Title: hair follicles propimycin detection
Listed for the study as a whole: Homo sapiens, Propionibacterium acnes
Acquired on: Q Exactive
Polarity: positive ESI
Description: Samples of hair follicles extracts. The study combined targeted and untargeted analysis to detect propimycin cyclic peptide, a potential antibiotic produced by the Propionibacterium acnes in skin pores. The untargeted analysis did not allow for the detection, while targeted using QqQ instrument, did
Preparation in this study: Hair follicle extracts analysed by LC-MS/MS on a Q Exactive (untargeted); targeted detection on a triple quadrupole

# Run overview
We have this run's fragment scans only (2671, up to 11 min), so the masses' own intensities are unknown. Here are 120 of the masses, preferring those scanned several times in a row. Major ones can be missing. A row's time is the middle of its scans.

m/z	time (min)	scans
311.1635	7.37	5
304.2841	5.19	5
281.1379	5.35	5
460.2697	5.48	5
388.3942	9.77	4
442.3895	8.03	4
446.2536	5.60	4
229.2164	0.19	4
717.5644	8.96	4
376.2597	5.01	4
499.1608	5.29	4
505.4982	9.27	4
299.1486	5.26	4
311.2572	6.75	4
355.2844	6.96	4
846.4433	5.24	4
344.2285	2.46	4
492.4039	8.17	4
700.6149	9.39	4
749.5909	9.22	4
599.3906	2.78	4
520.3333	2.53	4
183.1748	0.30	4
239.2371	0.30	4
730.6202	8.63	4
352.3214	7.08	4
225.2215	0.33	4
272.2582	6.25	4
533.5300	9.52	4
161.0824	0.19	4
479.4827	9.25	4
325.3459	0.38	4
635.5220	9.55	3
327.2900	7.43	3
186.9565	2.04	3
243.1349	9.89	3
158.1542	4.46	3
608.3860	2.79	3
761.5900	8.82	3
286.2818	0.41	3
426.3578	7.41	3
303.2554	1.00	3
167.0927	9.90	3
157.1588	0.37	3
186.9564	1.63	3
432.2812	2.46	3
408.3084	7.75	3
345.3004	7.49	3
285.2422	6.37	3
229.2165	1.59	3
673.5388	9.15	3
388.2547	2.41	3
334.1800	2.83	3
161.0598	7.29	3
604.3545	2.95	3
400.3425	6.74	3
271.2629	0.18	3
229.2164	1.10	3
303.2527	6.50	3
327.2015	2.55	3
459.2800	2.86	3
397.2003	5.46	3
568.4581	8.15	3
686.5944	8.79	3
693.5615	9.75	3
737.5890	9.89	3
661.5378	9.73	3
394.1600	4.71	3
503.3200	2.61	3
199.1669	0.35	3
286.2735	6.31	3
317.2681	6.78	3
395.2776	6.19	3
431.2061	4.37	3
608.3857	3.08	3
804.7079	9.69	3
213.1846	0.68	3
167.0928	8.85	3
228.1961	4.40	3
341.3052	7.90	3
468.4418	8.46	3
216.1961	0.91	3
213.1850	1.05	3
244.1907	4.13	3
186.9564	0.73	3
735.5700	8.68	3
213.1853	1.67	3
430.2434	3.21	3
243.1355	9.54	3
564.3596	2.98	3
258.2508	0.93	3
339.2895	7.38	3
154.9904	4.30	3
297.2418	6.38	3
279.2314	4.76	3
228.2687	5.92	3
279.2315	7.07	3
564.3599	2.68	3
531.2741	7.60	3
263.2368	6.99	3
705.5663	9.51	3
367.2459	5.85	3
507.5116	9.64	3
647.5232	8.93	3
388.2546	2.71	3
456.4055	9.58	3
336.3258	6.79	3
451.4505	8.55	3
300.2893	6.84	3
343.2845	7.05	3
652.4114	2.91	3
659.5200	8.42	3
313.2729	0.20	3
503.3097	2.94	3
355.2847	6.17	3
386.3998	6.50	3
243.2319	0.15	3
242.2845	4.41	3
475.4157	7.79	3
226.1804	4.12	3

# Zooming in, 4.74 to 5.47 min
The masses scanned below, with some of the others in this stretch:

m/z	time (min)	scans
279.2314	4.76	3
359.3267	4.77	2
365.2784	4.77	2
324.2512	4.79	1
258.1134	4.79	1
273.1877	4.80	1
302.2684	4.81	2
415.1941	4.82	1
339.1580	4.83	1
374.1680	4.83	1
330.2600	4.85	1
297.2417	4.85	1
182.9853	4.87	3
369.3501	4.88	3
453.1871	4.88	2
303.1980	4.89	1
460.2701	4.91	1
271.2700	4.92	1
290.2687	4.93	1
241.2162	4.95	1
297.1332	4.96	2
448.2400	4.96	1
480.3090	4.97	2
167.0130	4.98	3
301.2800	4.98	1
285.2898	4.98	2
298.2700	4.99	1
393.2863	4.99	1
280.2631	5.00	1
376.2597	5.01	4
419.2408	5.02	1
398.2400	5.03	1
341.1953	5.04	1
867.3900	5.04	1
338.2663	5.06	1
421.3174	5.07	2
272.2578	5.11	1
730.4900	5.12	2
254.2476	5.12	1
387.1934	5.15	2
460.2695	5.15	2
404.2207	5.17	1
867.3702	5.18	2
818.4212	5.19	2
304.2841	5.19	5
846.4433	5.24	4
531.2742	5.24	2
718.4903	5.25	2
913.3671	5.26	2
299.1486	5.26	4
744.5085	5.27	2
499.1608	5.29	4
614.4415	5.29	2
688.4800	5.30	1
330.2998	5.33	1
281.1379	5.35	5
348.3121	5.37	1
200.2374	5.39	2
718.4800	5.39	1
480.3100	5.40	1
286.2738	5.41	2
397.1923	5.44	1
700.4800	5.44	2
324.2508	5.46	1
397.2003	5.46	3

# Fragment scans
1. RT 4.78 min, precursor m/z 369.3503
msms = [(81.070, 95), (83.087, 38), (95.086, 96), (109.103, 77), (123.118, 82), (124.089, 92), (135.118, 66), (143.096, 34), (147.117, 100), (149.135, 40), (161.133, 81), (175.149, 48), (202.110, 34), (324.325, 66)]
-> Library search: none. Formula: undetermined. By mass alone: 161.133 C12H17+, 147.117 C11H15+, 95.086 C7H11+, 83.087 C6H11+, 81.070 C6H9+.

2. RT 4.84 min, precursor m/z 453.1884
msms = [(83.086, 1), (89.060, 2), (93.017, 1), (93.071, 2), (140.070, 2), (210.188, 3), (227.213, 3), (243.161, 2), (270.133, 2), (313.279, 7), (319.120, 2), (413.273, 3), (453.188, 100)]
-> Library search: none. Formula: undetermined. By mass alone: 93.071 C7H9+, 89.060 C4H9O2+, 83.086 C6H11+. Possible markers: 89.060 (polyethylene glycol unit).

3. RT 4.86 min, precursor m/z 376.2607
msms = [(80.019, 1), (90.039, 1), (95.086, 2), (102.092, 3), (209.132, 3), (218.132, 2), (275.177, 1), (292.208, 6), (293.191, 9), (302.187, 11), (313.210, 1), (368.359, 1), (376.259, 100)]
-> Tentatively CC(C)(C)C(=O)Nc1cc(NC(=O)C(C)(C)C)cc(NC(=O)C(C)(C)C)c1 (C21H33N3O3, [M+H]+).

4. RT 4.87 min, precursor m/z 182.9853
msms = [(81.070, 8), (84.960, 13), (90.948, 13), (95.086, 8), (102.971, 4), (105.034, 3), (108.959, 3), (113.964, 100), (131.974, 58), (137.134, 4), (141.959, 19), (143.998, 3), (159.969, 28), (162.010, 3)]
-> Reads as inorganic or metal-containing ion.

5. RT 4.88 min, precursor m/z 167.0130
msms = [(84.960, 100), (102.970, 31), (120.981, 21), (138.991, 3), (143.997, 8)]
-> Reads as inorganic or metal-containing ion.

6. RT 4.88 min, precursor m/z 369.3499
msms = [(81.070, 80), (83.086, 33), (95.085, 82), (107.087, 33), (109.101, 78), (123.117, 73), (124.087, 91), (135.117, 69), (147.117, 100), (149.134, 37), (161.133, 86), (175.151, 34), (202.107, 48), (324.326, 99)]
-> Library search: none. Formula: undetermined. By mass alone: 161.133 C12H17+, 147.117 C11H15+, 109.101 C8H13+, 107.087 C8H11+, 95.085 C7H11+, 83.086 C6H11+, 81.070 C6H9+.

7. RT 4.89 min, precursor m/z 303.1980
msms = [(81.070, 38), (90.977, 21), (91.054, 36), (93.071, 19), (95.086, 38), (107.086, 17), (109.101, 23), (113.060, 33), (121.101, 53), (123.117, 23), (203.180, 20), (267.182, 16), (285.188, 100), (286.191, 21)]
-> Best ion formula, uncertain: C16H31O3S+.
Assigned peaks: 285.188 C16H29O2S+; 203.180 C15H23+; 113.060 C6H9O2+; 109.101 C8H13+; 107.086 C8H11+; 95.086 C7H11+; 93.071 C7H9+; 91.054 C7H7+; 81.070 C6H9+

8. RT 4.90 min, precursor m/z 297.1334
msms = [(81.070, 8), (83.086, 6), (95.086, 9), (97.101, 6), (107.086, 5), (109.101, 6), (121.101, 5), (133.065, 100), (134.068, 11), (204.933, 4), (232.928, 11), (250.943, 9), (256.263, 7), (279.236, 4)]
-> Ion C15H21O6+, likely [M+H]+ of C15H20O6; structure open.
Assigned peaks: 133.065 C9H9O+; 109.101 C8H13+; 107.086 C8H11+; 97.101 C7H13+; 95.086 C7H11+; 83.086 C6H11+; 81.070 C6H9+

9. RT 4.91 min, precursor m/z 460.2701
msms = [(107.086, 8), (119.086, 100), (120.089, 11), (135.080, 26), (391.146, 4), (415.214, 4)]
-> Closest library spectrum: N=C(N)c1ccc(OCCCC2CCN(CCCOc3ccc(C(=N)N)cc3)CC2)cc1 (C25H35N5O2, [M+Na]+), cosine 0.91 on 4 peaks; too weak to name it. Formula: undetermined. By mass alone: 119.086 C9H11+, 107.086 C8H11+.

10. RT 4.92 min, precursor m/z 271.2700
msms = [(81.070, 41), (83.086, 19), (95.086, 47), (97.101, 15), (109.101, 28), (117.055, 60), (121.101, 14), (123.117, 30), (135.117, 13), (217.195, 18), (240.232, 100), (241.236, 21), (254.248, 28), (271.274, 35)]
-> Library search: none. Formula: undetermined.

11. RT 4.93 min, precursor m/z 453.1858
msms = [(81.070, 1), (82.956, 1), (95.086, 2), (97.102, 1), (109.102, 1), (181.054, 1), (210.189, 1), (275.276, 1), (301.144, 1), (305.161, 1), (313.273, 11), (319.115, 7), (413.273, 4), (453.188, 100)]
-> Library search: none. Formula: undetermined. By mass alone: 109.102 C8H13+, 95.086 C7H11+, 81.070 C6H9+.

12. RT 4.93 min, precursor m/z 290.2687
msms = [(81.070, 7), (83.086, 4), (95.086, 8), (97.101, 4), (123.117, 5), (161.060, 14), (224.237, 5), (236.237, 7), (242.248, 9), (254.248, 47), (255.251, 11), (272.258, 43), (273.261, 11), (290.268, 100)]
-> Ion C16H36NO3+, likely [M+H]+ of C16H35NO3; structure open.
Assigned peaks: 290.268 C16H36NO3+ (precursor); 272.258 C16H34NO2+; 254.248 C16H32NO+; 242.248 C15H32NO+; 236.237 C16H30N+; 224.237 C15H30N+; 97.101 C7H13+; 95.086 C7H11+; 83.086 C6H11+; 81.070 C6H9+

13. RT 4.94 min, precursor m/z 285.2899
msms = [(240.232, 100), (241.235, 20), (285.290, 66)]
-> [M+H]+ of C17H36N2O; probably N-[3-(Dimethylamino)propyl]dodecanamide, CCCCCCCCCCCC(=O)NCCCN(C)C or a near isomer. Likely class: Fatty Acyls.
Assigned peaks: 285.290 C17H37N2O+ (precursor); 240.232 C15H30NO+

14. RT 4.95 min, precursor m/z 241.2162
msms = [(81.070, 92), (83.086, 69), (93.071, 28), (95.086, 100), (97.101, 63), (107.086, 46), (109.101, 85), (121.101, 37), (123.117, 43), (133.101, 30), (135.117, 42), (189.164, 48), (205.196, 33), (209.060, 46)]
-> Ion C15H29O2+, likely [M+H]+ of C15H28O2; structure open.
Assigned peaks: 205.196 C15H25+; 189.164 C14H21+; 109.101 C8H13+; 107.086 C8H11+; 97.101 C7H13+; 95.086 C7H11+; 93.071 C7H9+; 83.086 C6H11+; 81.070 C6H9+

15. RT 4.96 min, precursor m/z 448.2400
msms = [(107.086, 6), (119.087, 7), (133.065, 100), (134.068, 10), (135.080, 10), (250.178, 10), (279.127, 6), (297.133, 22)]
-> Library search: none. Formula: undetermined. By mass alone: 119.087 C9H11+, 107.086 C8H11+.

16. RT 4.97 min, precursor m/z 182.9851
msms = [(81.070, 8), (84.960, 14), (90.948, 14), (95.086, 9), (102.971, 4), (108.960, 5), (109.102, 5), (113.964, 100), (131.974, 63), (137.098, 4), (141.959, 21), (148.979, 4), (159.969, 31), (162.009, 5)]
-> Reads as inorganic or metal-containing ion.

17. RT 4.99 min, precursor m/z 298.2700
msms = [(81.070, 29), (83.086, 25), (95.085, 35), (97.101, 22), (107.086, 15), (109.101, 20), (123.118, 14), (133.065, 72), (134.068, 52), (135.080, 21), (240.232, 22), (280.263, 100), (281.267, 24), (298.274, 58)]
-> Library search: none. Formula: undetermined. By mass alone: 97.101 C7H13+, 95.085 C7H11+, 83.086 C6H11+, 81.070 C6H9+.

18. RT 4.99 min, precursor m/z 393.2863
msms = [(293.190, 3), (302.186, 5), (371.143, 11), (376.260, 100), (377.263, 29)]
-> Elutes with scan 3, and together they fit one molecule, C21H33N3O3, as [M+H]+ there and [M+NH4]+ here. Tentatively CC(C)(C)C(=O)Nc1cc(NC(=O)C(C)(C)C)cc(NC(=O)C(C)(C)C)c1 (C21H33N3O3, [M+NH4]+). Likely class: Benzene and substituted derivatives.
Structure candidates for C21H33N3O3 [M+NH4]+, most likely first: CC(C)(C)C(=O)Nc1cc(NC(=O)C(C)(C)C)cc(NC(=O)C(C)(C)C)c1 (66%); N-[3,5-bis(2-methylbutanoylamino)phenyl]-2-methylbutanamide, CCC(C)C(=O)Nc1cc(NC(=O)C(C)CC)cc(NC(=O)C(C)CC)c1 (5%); not listed (29%)
Assigned peaks: 376.260 C21H34N3O3+

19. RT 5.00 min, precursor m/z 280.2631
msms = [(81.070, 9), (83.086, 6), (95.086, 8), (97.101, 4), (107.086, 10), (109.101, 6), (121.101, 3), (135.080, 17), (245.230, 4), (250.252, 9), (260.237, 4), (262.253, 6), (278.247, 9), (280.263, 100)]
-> Ion C18H34NO+, likely [M+H]+ of C18H33NO; structure open.
Assigned peaks: 280.263 C18H34NO+ (precursor); 262.253 C18H32N+; 250.252 C17H32N+; 135.080 C9H11O+; 109.101 C8H13+; 107.086 C8H11+; 97.101 C7H13+; 95.086 C7H11+; 83.086 C6H11+; 81.070 C6H9+

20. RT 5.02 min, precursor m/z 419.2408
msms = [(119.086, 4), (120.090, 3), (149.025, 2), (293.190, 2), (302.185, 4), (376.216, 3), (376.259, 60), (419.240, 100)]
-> Best ion formula, uncertain: C22H36NaO6+. This ion alone may not settle the call.

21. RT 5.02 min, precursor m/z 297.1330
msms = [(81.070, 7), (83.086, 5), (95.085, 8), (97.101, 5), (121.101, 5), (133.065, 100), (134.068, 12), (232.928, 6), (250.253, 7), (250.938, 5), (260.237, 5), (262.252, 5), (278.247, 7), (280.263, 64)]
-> Composition C15H21O6+; not identified further.
Assigned peaks: 133.065 C9H9O+; 97.101 C7H13+; 95.085 C7H11+; 83.086 C6H11+; 81.070 C6H9+

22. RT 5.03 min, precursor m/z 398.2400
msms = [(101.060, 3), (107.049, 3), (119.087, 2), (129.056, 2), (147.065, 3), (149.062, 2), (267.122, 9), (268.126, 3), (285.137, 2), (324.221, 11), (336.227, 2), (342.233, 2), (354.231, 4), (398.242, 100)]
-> Elutes with scan 3, and together they fit one molecule, C21H33N3O3, as [M+H]+ there and [M+Na]+ here. So this ion is probably C21H33N3NaO3+.
Assigned peaks: 398.242 C21H33N3NaO3+ (precursor); 324.221 C21H28N2O+•; 267.122 C15H18NNaO2+•; 107.049 C7H7O+; 101.060 C5H9O2+

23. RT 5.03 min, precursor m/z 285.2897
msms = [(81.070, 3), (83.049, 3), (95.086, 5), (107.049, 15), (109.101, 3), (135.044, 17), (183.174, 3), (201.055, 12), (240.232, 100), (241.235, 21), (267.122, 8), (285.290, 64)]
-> [M+H]+ of C17H36N2O; probably N-[3-(Dimethylamino)propyl]dodecanamide, CCCCCCCCCCCC(=O)NCCCN(C)C or a near isomer. Likely class: Fatty Acyls.
Assigned peaks: 285.290 C17H37N2O+ (precursor); 240.232 C15H30NO+; 95.086 C7H11+

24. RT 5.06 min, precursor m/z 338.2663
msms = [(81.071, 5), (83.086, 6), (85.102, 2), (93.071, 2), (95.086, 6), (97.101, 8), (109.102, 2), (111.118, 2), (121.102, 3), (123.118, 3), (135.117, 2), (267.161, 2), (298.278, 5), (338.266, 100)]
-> Best ion formula, uncertain: C18H37NNaO3+. This ion alone may not settle the call.
Assigned peaks: 338.266 C18H37NNaO3+ (precursor); 111.118 C8H15+; 109.102 C8H13+; 97.101 C7H13+; 95.086 C7H11+; 93.071 C7H9+; 85.102 C6H13+; 83.086 C6H11+; 81.071 C6H9+

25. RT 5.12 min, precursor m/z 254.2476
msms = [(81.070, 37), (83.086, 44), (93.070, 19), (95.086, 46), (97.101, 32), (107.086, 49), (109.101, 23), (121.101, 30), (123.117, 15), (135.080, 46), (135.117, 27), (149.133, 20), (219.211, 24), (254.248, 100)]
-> Composition C16H32NO+; not identified further.
Assigned peaks: 254.248 C16H32NO+ (precursor); 219.211 C16H27+; 109.101 C8H13+; 107.086 C8H11+; 97.101 C7H13+; 95.086 C7H11+; 93.070 C7H9+; 83.086 C6H11+; 81.070 C6H9+

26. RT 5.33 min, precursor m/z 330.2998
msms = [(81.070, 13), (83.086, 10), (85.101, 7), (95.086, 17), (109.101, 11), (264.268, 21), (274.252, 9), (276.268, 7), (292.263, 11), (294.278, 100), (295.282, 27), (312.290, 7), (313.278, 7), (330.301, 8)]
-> Ion C19H40NO3+, likely [M+H]+ of C19H39NO3; structure open.
Structure candidates for C19H39NO3 [M+H]+, most likely first: Penaresidin A, CCC(C)C(O)CCCCCCCCCCC1NC(CO)C1O (5%); CCC(C)CC(O)CCCCCCCCCC1NC(CO)C1O (3%); not listed (92%)
Assigned peaks: 330.301 C19H40NO3+ (precursor); 312.290 C19H38NO2+; 294.278 C19H36NO+; 276.268 C19H34N+; 264.268 C18H34N+; 109.101 C8H13+; 95.086 C7H11+; 85.101 C6H13+; 83.086 C6H11+; 81.070 C6H9+

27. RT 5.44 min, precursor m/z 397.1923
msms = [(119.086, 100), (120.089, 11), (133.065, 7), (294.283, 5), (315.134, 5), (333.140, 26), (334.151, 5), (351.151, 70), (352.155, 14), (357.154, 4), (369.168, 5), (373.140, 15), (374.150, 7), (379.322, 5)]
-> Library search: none. Candidate ion formulas, none certain: C26H25N2O2+, score 0.10. Mass differences fit C2H6O to 351.151. By mass alone: 119.086 C9H11+.

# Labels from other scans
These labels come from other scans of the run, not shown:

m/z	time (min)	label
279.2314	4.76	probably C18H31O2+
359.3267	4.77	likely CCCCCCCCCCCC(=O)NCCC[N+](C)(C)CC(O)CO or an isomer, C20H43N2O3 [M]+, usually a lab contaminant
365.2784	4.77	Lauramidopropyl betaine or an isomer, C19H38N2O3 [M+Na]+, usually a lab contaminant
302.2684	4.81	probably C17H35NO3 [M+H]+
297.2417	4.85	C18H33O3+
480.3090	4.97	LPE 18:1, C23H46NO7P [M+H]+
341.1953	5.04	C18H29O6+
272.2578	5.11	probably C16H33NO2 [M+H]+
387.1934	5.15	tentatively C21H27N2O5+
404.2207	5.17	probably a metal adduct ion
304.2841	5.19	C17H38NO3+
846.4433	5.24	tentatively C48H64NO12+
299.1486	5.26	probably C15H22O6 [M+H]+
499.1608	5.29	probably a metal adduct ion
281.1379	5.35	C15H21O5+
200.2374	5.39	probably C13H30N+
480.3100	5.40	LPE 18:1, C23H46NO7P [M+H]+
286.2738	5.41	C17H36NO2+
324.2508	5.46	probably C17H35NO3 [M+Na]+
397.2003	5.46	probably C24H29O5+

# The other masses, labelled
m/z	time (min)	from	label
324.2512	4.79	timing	probably [M+Na]+ of the molecule that gives 302.2684 (C17H35NO3)
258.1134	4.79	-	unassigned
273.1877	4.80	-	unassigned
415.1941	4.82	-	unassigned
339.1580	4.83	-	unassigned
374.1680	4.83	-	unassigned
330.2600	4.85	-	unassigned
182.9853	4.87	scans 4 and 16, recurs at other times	probably an inorganic or metal-containing ion (perhaps background, or a peak's tail)
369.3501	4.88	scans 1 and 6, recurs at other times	unassigned (perhaps background, or a peak's tail)
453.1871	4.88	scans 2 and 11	unassigned
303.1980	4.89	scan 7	tentatively C16H31O3S+
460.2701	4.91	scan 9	unassigned
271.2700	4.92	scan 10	unassigned
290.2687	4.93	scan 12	probably C16H35NO3 [M+H]+
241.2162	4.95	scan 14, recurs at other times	probably C15H28O2 [M+H]+ (perhaps background, or a peak's tail)
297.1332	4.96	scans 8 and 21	probably C15H20O6 [M+H]+
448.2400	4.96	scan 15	unassigned
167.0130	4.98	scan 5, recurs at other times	probably an inorganic or metal-containing ion (perhaps background, or a peak's tail)
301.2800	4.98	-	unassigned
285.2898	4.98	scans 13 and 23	likely N-[3-(Dimethylamino)propyl]dodecanamide or an isomer, C17H36N2O [M+H]+, usually a lab contaminant
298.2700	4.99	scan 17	unassigned
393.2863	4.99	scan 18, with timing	probably [M+NH4]+ of the molecule that gives 376.2597 (C21H33N3O3), usually a lab contaminant
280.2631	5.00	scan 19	probably C18H33NO [M+H]+
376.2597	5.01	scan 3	tentatively CC(C)(C)C(=O)Nc1cc(NC(=O)C(C)(C)C)cc(NC(=O)C(C)(C)C)c1, C21H33N3O3 [M+H]+, usually a lab contaminant
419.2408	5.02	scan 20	tentatively C22H36NaO6+
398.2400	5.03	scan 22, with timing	probably [M+Na]+ of the molecule that gives 376.2597 (C21H33N3O3), usually a lab contaminant
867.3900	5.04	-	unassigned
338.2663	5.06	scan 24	tentatively C18H37NNaO3+
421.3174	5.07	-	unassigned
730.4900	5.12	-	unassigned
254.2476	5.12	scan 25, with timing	probably [M+H-H2O]+ of the molecule that gives 272.2578 (C16H33NO2)
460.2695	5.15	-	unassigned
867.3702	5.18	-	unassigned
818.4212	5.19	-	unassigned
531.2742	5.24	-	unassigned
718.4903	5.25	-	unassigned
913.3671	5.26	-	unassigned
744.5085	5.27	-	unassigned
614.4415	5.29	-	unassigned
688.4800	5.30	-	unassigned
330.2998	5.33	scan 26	probably C19H39NO3 [M+H]+
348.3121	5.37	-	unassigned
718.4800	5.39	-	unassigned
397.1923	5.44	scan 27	unassigned
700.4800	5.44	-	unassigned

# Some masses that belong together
- At 4.81 min, 2 masses probably come from one molecule, C17H35NO3: 302.2684 [M+H]+ and 324.2512 [M+Na]+.
- At 5.01 min, 3 masses probably come from one molecule, tentatively CC(C)(C)C(=O)Nc1cc(NC(=O)C(C)(C)C)cc(NC(=O)C(C)(C)C)c1 (C21H33N3O3), usually a lab contaminant: 376.2597 [M+H]+, 398.2400 [M+Na]+ and 393.2863 [M+NH4]+.
- At 5.11 min, 2 masses probably come from one molecule, C16H33NO2: 272.2578 [M+H]+ and 254.2476 [M+H-H2O]+.